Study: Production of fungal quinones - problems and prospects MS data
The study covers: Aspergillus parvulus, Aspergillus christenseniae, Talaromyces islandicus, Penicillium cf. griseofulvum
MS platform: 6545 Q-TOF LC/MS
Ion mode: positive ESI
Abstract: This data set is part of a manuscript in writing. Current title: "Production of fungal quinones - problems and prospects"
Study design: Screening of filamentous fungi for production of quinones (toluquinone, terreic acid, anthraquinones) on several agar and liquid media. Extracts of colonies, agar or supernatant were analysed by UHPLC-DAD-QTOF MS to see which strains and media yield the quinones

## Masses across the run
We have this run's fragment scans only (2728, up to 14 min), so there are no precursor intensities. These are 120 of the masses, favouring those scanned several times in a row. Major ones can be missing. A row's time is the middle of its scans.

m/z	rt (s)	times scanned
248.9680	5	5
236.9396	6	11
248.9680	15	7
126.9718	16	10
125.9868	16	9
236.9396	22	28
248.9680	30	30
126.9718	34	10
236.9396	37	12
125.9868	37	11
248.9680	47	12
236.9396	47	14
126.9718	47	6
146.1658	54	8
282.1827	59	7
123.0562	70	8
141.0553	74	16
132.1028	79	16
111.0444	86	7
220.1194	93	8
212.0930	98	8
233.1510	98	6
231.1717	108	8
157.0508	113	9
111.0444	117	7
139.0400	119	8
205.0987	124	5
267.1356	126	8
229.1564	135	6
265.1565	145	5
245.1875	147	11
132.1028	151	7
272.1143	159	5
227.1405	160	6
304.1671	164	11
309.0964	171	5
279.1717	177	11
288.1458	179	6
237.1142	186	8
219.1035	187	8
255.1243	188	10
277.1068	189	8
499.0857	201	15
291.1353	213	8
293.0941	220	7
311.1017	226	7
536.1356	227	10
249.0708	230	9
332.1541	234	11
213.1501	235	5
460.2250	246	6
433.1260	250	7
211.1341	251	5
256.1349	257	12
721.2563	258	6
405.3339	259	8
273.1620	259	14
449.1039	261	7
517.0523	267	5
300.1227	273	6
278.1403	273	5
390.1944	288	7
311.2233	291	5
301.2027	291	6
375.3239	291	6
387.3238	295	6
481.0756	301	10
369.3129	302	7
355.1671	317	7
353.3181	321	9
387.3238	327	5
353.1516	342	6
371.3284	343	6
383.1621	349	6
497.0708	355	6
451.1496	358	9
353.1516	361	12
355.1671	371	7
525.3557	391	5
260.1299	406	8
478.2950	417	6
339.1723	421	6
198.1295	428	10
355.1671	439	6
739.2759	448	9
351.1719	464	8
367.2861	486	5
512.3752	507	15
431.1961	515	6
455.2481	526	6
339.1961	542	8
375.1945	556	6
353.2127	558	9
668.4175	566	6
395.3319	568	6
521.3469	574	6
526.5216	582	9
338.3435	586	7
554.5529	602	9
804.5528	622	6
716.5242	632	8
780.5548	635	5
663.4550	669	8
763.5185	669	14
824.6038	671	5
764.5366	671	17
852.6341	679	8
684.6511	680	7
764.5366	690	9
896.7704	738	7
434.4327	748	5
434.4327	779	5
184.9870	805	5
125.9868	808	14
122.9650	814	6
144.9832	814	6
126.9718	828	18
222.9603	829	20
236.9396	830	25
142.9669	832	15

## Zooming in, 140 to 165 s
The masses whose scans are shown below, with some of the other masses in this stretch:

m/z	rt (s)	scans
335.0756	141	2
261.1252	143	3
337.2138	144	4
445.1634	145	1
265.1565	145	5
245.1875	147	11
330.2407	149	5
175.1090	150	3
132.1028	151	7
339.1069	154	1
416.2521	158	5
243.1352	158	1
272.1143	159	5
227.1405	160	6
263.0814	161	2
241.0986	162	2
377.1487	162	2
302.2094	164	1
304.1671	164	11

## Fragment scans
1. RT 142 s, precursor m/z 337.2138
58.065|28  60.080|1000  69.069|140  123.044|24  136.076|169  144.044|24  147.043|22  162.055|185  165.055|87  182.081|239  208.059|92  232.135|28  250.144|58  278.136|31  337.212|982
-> Ion formula C18H29N2O4+; adduct and structure open.
Assigned peaks:
- 337.212 C18H29N2O4+ (precursor)
- 250.144 C14H20NO3+ (loss of C4H9NO)
- 208.059 C10H10NO4+
- 182.081 C9H12NO3+
- 162.055 C9H8NO2+
- 136.076 C8H10NO+
- 69.069 C5H9+
- 60.080 C3H10N+

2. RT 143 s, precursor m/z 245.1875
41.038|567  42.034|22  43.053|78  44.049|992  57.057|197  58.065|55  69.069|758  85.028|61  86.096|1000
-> Ion C12H25N2O3+, likely [M+H]+ of C12H24N2O3; structure open.
Assigned peaks:
- 86.096 C5H12N+
- 85.028 C4H5O2+
- 69.069 C5H9+
- 58.065 C3H8N+
- 44.049 C2H6N+
- 43.053 C3H7+
- 41.038 C3H5+

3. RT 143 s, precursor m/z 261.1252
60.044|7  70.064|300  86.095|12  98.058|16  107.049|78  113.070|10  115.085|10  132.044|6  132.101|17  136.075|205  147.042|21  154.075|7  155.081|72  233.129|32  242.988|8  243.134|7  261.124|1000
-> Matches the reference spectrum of cyclo(tyrosyl-prolyl). Formula C14H16N2O3, ion [M+H]+, structure Oc1ccc(CC2N=C(O)C3CCCN3C2=O)cc1. No standard was run, so an isomer is possible.
Assigned peaks:
- 261.124 C14H17N2O3+ (precursor)
- 233.129 C13H17N2O2+ (loss of CO)
- 155.081 C7H11N2O2+ (piece *C1N=C(O)C2CCCN2C1=O)
- 136.075 C8H10NO+ tyrosine immonium
- 113.070 C5H9N2O+
- 107.049 C7H7O+ hydroxybenzyl
- 70.064 C4H8N+ pyrrolinium (proline/pyrrolidine immonium)

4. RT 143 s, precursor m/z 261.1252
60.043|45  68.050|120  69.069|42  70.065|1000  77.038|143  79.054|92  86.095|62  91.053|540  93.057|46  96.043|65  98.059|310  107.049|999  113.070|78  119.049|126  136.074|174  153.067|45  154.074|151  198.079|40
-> Level 3: C14H16N2O3 | [M+H]+ | cyclo(tyrosyl-prolyl) or isomer | O=C1C(Cc2ccc(O)cc2)N=C(O)C2CCCN12.
Assigned peaks:
- 154.074 C7H10N2O2+•
- 136.074 C8H10NO+
- 119.049 C8H7O+
- 113.070 C5H9N2O+
- 107.049 C7H7O+
- 98.059 C5H8NO+
- 91.053 C7H7+
- 79.054 C6H7+
- 77.038 C6H5+
- 70.065 C4H8N+

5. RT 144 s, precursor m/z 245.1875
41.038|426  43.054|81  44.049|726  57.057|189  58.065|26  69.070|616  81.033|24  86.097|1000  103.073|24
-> Ion C12H25N2O3+, likely [M+H]+ of C12H24N2O3; structure open.
Assigned peaks:
- 86.097 C5H12N+
- 69.070 C5H9+
- 44.049 C2H6N+
- 43.054 C3H7+
- 41.038 C3H5+

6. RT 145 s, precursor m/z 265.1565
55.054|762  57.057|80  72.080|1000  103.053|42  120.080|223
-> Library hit: Valylphenylalanine; C14H20N2O3; [M+H]+; NC(C(=O)NC(Cc1ccccc1)C(=O)O)C(C)C.
Assigned peaks:
- 120.080 C8H10N+ phenylalanine immonium
- 103.053 C8H7+
- 72.080 C4H10N+ valine immonium
- 55.054 C4H7+

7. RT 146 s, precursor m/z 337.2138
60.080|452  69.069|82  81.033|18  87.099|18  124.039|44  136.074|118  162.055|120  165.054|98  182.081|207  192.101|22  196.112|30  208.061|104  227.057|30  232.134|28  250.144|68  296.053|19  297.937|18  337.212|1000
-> Ion formula C18H29N2O4+; adduct and structure open.
Assigned peaks:
- 337.212 C18H29N2O4+ (precursor)
- 250.144 C14H20NO3+ (loss of C4H9NO)
- 208.061 C10H10NO4+
- 192.101 C11H14NO2+
- 182.081 C9H12NO3+
- 165.054 C9H9O3+
- 162.055 C9H8NO2+
- 124.039 C6H6NO2+
- 69.069 C5H9+
- 60.080 C3H10N+

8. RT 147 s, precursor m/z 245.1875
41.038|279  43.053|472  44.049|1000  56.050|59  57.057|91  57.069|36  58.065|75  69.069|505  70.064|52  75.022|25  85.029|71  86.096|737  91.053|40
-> Ion C12H25N2O3+, likely [M+H]+ of C12H24N2O3; structure open.
Assigned peaks:
- 86.096 C5H12N+
- 85.029 C4H5O2+
- 70.064 C4H8N+
- 69.069 C5H9+
- 58.065 C3H8N+
- 56.050 C3H6N+
- 44.049 C2H6N+
- 43.053 C3H7+
- 41.038 C3H5+

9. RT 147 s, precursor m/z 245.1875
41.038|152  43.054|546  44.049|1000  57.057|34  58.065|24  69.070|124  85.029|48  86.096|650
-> Neutral formula C12H24N2O3 ([M+H]+); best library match Leucylleucine, SMILES CC(C)CC(N)C(O)=NC(CC(C)C)C(=O)O. No standard was run, so an isomer is possible.
Assigned peaks:
- 86.096 C5H12N+
- 69.070 C5H9+
- 44.049 C2H6N+
- 43.054 C3H7+
- 41.038 C3H5+

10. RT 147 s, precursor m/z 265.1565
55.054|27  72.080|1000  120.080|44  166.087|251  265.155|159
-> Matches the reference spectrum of Valylphenylalanine. Formula C14H20N2O3, ion [M+H]+, structure CC(C)C(N)C(=O)NC(Cc1ccccc1)C(=O)O.
Assigned peaks:
- 265.155 C14H21N2O3+ (precursor)
- 120.080 C8H10N+ phenylalanine immonium
- 72.080 C4H10N+ valine immonium
- 55.054 C4H7+

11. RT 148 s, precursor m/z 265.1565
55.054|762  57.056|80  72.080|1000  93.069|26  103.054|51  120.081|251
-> Putatively Valylphenylalanine (C14H20N2O3, [M+H]+): CC(C)C(N)C(=O)NC(Cc1ccccc1)C(=O)O.
Assigned peaks:
- 120.081 C8H10N+ phenylalanine immonium
- 103.054 C8H7+
- 93.069 C7H9+ (piece *Cc1ccccc1)
- 72.080 C4H10N+ valine immonium
- 55.054 C4H7+

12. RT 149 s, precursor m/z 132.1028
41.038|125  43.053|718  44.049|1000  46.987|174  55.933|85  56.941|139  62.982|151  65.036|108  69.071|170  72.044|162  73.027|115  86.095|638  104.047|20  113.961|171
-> Ion C6H14NO2+, likely [M+H]+ of C6H13NO2; structure open.
Assigned peaks:
- 86.095 C5H12N+ (loss of CH2O2)
- 72.044 C3H6NO+ (loss of C3H8O)
- 69.071 C5H9+ (loss of CH5NO2)
- 44.049 C2H6N+ (loss of C4H8O2)
- 43.053 C3H7+ (loss of C3H7NO2)
- 41.038 C3H5+ (loss of C3H9NO2)
Ranked candidates for C6H13NO2 [M+H]+:
- Leucine, CC(C)CC(N)C(=O)O 26%
- Isoleucine, CCC(C)C(N)C(=O)O 10%
- not listed 64%

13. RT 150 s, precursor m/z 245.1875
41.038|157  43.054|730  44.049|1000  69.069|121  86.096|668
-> [M+H]+ of Leucylleucine (C12H24N2O3); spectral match. CC(C)CC(N)C(O)=NC(CC(C)C)C(=O)O No standard was run, so an isomer is possible.
Assigned peaks:
- 86.096 C5H12N+
- 69.069 C5H9+
- 44.049 C2H6N+
- 43.054 C3H7+
- 41.038 C3H5+

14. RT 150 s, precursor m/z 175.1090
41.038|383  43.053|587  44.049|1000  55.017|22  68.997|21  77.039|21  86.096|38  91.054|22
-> Ion C7H15N2O3+, likely [M+H]+ of C7H14N2O3; structure open.
Assigned peaks:
- 44.049 C2H6N+
- 43.053 C3H7+
- 41.038 C3H5+
Ranked candidates for C7H14N2O3 [M+H]+:
- CC(C)CC(NC(N)=O)C(=O)O 12%
- carbamoyl (2S)-2-amino-4-methylpentanoate, CC(C)CC(N)C(=O)OC(N)=O 6%
- not listed 82%

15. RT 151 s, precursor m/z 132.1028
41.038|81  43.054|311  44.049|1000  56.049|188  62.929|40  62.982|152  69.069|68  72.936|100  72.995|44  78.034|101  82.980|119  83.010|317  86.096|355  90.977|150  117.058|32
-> Ion C6H14NO2+, likely [M+H]+ of C6H13NO2; structure open.
Assigned peaks:
- 86.096 C5H12N+ (loss of CH2O2)
- 69.069 C5H9+ (loss of CH5NO2)
- 56.049 C3H6N+ (loss of C3H8O2)
- 44.049 C2H6N+ (loss of C4H8O2)
- 43.054 C3H7+ (loss of C3H7NO2)
- 41.038 C3H5+ (loss of C3H9NO2)
Ranked candidates for C6H13NO2 [M+H]+:
- Leucine, CC(C)CC(N)C(=O)O 26%
- Isoleucine, CCC(C)C(N)C(=O)O 10%
- not listed 64%

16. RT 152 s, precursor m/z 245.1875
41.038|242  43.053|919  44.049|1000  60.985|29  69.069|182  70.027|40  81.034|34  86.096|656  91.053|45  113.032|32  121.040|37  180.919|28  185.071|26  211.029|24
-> C12H24N2O3, seen as [M+H]+. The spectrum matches Leucylleucine, C(C)(C)CC(N=C(O)C(N)CC(C)C)C(=O)O (MSI level 2). Regioisomers cannot be ruled out by MS2.
Assigned peaks:
- 86.096 C5H12N+
- 69.069 C5H9+
- 44.049 C2H6N+
- 43.053 C3H7+
- 41.038 C3H5+

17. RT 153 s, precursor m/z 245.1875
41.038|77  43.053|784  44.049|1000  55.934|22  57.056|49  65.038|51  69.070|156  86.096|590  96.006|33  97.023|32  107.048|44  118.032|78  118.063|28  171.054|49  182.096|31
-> Neutral formula C12H24N2O3 ([M+H]+); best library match Leucylleucine, SMILES CC(C)CC(N)C(O)=NC(CC(C)C)C(=O)O. No standard was run, so an isomer is possible.
Assigned peaks:
- 86.096 C5H12N+
- 69.070 C5H9+
- 44.049 C2H6N+
- 43.053 C3H7+
- 41.038 C3H5+

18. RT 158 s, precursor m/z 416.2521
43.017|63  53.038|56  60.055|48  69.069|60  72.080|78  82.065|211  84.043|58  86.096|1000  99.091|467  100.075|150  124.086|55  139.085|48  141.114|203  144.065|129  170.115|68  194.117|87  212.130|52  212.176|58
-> Low-mass fragments fit 144.065 C6H10NO3+, 124.086 C6H10N3+, 99.091 C5H11N2+, 86.096 C5H12N+, 84.043 C4H6NO+, 82.065 C5H8N+, 72.080 C4H10N+, 53.038 C4H5+. Possible markers: 86.096 (leucine or isoleucine immonium). Formula candidates: C18H34N5O6+, score 0.14.

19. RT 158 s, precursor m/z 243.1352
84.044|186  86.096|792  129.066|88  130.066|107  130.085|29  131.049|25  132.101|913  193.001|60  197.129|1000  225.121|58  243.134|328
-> Ion C11H19N2O4+, likely [M+H]+ of C11H18N2O4; structure open.
Assigned peaks:
- 243.134 C11H19N2O4+ (precursor)
- 225.121 C11H17N2O3+ (loss of H2O)
- 197.129 C10H17N2O2+ (loss of CH2O2)
- 132.101 C6H14NO2+
- 130.066 C9H8N+
- 129.066 C5H9N2O2+
- 86.096 C5H12N+
- 84.044 C4H6NO+
Ranked candidates for C11H18N2O4 [M+H]+:
- 3-(5-butan-2-yl-3,6-dioxopiperazin-2-yl)propanoic acid, CCC(C)C1NC(=O)C(CCC(=O)O)NC1=O 7%
- PyroglutamylIsoleucine, CCC(C)C(NC(=O)C1CCC(=O)N1)C(=O)O 6%
- Pyroglutamylleucine, CC(C)CC(NC(=O)C1CCC(=O)N1)C(=O)O 5%
- not listed 82%

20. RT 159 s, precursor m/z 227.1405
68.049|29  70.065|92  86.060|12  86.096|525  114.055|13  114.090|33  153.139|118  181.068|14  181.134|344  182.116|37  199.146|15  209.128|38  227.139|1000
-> Ion C11H19N2O3+, likely [M+H]+ of C11H18N2O3; structure open.
Assigned peaks:
- 227.139 C11H19N2O3+ (precursor)
- 209.128 C11H17N2O2+ (loss of H2O)
- 181.134 C10H17N2O+ (loss of CH2O2)
- 153.139 C9H17N2+ (loss of C2H2O3)
- 114.090 C6H12NO+
- 86.096 C5H12N+
- 70.065 C4H8N+
- 68.049 C4H6N+
Ranked candidates for C11H18N2O3 [M+H]+:
- CC(C)CC1NC(=O)C2C(O)CCN2C1=O 6%
- CCC(C)C1NC(=O)C2C(O)CCN2C1=O 6%
- CC(C)CC1N=C(O)C2CCC(O)N2C1=O 5%
- Staphyloamide A, CCC(C)C1NC(=O)C2(O)CCCN2C1=O 4%
- not listed 79%

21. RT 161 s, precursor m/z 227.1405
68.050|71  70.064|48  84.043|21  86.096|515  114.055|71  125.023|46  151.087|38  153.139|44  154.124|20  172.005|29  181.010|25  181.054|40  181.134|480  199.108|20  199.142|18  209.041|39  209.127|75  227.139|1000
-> Ion C11H19N2O3+, likely [M+H]+ of C11H18N2O3; structure open.
Assigned peaks:
- 227.139 C11H19N2O3+ (precursor)
- 209.127 C11H17N2O2+ (loss of H2O)
- 181.134 C10H17N2O+ (loss of CH2O2)
- 153.139 C9H17N2+ (loss of C2H2O3)
- 125.023 C6H5O3+
- 114.055 C5H8NO2+
- 86.096 C5H12N+
- 84.043 C4H6NO+
- 70.064 C4H8N+
- 68.050 C4H6N+
Ranked candidates for C11H18N2O3 [M+H]+:
- CC(C)CC1NC(=O)C2C(O)CCN2C1=O 6%
- CCC(C)C1NC(=O)C2C(O)CCN2C1=O 6%
- CC(C)CC1N=C(O)C2CCC(O)N2C1=O 5%
- Staphyloamide A, CCC(C)C1NC(=O)C2(O)CCCN2C1=O 4%
- not listed 79%

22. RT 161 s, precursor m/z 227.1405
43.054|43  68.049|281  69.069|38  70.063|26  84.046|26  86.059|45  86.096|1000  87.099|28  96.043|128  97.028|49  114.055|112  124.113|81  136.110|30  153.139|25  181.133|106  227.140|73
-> Ion C11H19N2O3+, likely [M+H]+ of C11H18N2O3; structure open.
Assigned peaks:
- 227.140 C11H19N2O3+ (precursor)
- 181.133 C10H17N2O+ (loss of CH2O2)
- 124.113 C8H14N+
- 114.055 C5H8NO2+
- 97.028 C5H5O2+
- 96.043 C5H6NO+
- 86.096 C5H12N+
- 86.059 C4H8NO+
- 68.049 C4H6N+
- 43.054 C3H7+
Ranked candidates for C11H18N2O3 [M+H]+:
- CC(C)CC1NC(=O)C2C(O)CCN2C1=O 6%
- CCC(C)C1NC(=O)C2C(O)CCN2C1=O 6%
- CC(C)CC1N=C(O)C2CCC(O)N2C1=O 5%
- Staphyloamide A, CCC(C)C1NC(=O)C2(O)CCCN2C1=O 4%
- not listed 79%

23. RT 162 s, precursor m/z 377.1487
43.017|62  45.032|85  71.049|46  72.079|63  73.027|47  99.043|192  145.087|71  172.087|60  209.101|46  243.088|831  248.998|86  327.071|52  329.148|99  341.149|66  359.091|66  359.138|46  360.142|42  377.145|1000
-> [M+H]+ of C17H20N4O6; best candidate, uncertain: Riboflavin, Cc1cc2nc3c(=O)[nH]c(=O)nc-3n(CC(O)C(O)C(O)CO)c2cc1C.
Assigned peaks:
- 377.145 C17H21N4O6+ (precursor)
- 243.088 C14H13NO3+•
- 99.043 C5H7O2+
- 73.027 C3H5O2+
- 71.049 C4H7O+
- 45.032 C2H5O+
Ranked candidates for C17H20N4O6 [M+H]+:
- Riboflavin, Cc1cc2nc3c(=O)[nH]c(=O)nc-3n(CC(O)C(O)C(O)CO)c2cc1C 56%
- Cc1ccc2c(nc3c(=O)[nH]c(=O)nc-3n2CC(O)C(O)C(O)CO)c1C 6%
- not listed 38%

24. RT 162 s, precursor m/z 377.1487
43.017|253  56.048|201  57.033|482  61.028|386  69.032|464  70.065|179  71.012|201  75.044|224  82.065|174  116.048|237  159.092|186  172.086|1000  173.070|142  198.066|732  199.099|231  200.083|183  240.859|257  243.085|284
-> [M+H]+ of C17H20N4O6. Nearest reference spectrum Riboflavin, Cc1cc2nc3c(=O)[nH]c(=O)nc-3n(CC(O)C(O)C(O)CO)c2cc1C; the fit is partial, so an isomer is as likely.
Assigned peaks:
- 243.085 C11H15O6+
- 200.083 C13H12O2+•
- 198.066 C11H8N3O+
- 172.086 C10H10N3+
- 159.092 C10H11N2+
- 75.044 C3H7O2+
- 71.012 C3H3O2+
- 61.028 C2H5O2+
- 57.033 C3H5O+
- 43.017 C2H3O+

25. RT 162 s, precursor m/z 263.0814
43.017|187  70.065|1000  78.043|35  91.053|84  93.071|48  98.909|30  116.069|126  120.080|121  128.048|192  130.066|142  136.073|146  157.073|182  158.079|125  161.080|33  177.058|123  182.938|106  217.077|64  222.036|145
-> Best ion formula, uncertain: C14H12N2NaO2+. Another ion of the same compound would help confirm this.
Assigned peaks:
- 130.066 C9H8N+
- 120.080 C8H10N+
- 70.065 C4H8N+
- 43.017 C2H3O+

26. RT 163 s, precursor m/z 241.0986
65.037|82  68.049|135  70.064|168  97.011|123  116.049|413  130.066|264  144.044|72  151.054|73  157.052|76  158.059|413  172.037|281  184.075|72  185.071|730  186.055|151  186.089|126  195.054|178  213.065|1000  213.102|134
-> Ion C14H13N2O2+, likely [M+H]+ of C14H12N2O2; structure open.
Assigned peaks:
- 213.102 C13H13N2O+ (loss of CO)
- 213.065 C12H9N2O2+ (loss of C2H4)
- 195.054 C12H7N2O+ (loss of C2H6O)
- 186.055 C11H8NO2+ (loss of C3H5N)
- 185.071 C11H9N2O+ (loss of C3H4O)
- 184.075 C12H10NO+ (loss of C2H3NO)
- 158.059 C10H8NO+ (loss of C4H5NO)
- 151.054 C12H7+ (loss of C2H6N2O2)
- 144.044 C9H6NO+ (loss of C5H7NO)
- 130.066 C9H8N+
- 116.049 C8H6N+
- 68.049 C4H6N+

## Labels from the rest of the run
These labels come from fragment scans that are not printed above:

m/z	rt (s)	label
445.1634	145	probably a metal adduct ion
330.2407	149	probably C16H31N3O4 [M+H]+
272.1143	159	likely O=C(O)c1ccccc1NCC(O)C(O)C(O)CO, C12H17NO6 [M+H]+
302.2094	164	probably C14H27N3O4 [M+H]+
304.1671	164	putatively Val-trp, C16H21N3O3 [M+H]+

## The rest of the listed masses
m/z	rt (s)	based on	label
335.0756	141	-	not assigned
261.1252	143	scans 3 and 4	putatively cyclo(tyrosyl-prolyl), C14H16N2O3 [M+H]+
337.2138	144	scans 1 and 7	C18H29N2O4+
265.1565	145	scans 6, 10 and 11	putatively Valylphenylalanine, C14H20N2O3 [M+H]+
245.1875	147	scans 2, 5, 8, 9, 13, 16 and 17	putatively Leucylleucine or an isomer, C12H24N2O3 [M+H]+
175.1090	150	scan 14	probably C7H14N2O3 [M+H]+
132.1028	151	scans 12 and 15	probably C6H13NO2 [M+H]+
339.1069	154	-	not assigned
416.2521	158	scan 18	not assigned
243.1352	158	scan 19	probably C11H18N2O4 [M+H]+
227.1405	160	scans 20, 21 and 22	probably C11H18N2O3 [M+H]+
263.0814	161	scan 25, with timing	probably [M+Na]+ of the molecule that gives 241.0986 (C14H12N2O2)
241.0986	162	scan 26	probably C14H12N2O2 [M+H]+
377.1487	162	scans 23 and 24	tentatively Riboflavin, C17H20N4O6 [M+H]+

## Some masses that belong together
- At 162 s, 2 masses probably come from one molecule, C14H12N2O2: 241.0986 [M+H]+ and 263.0814 [M+Na]+.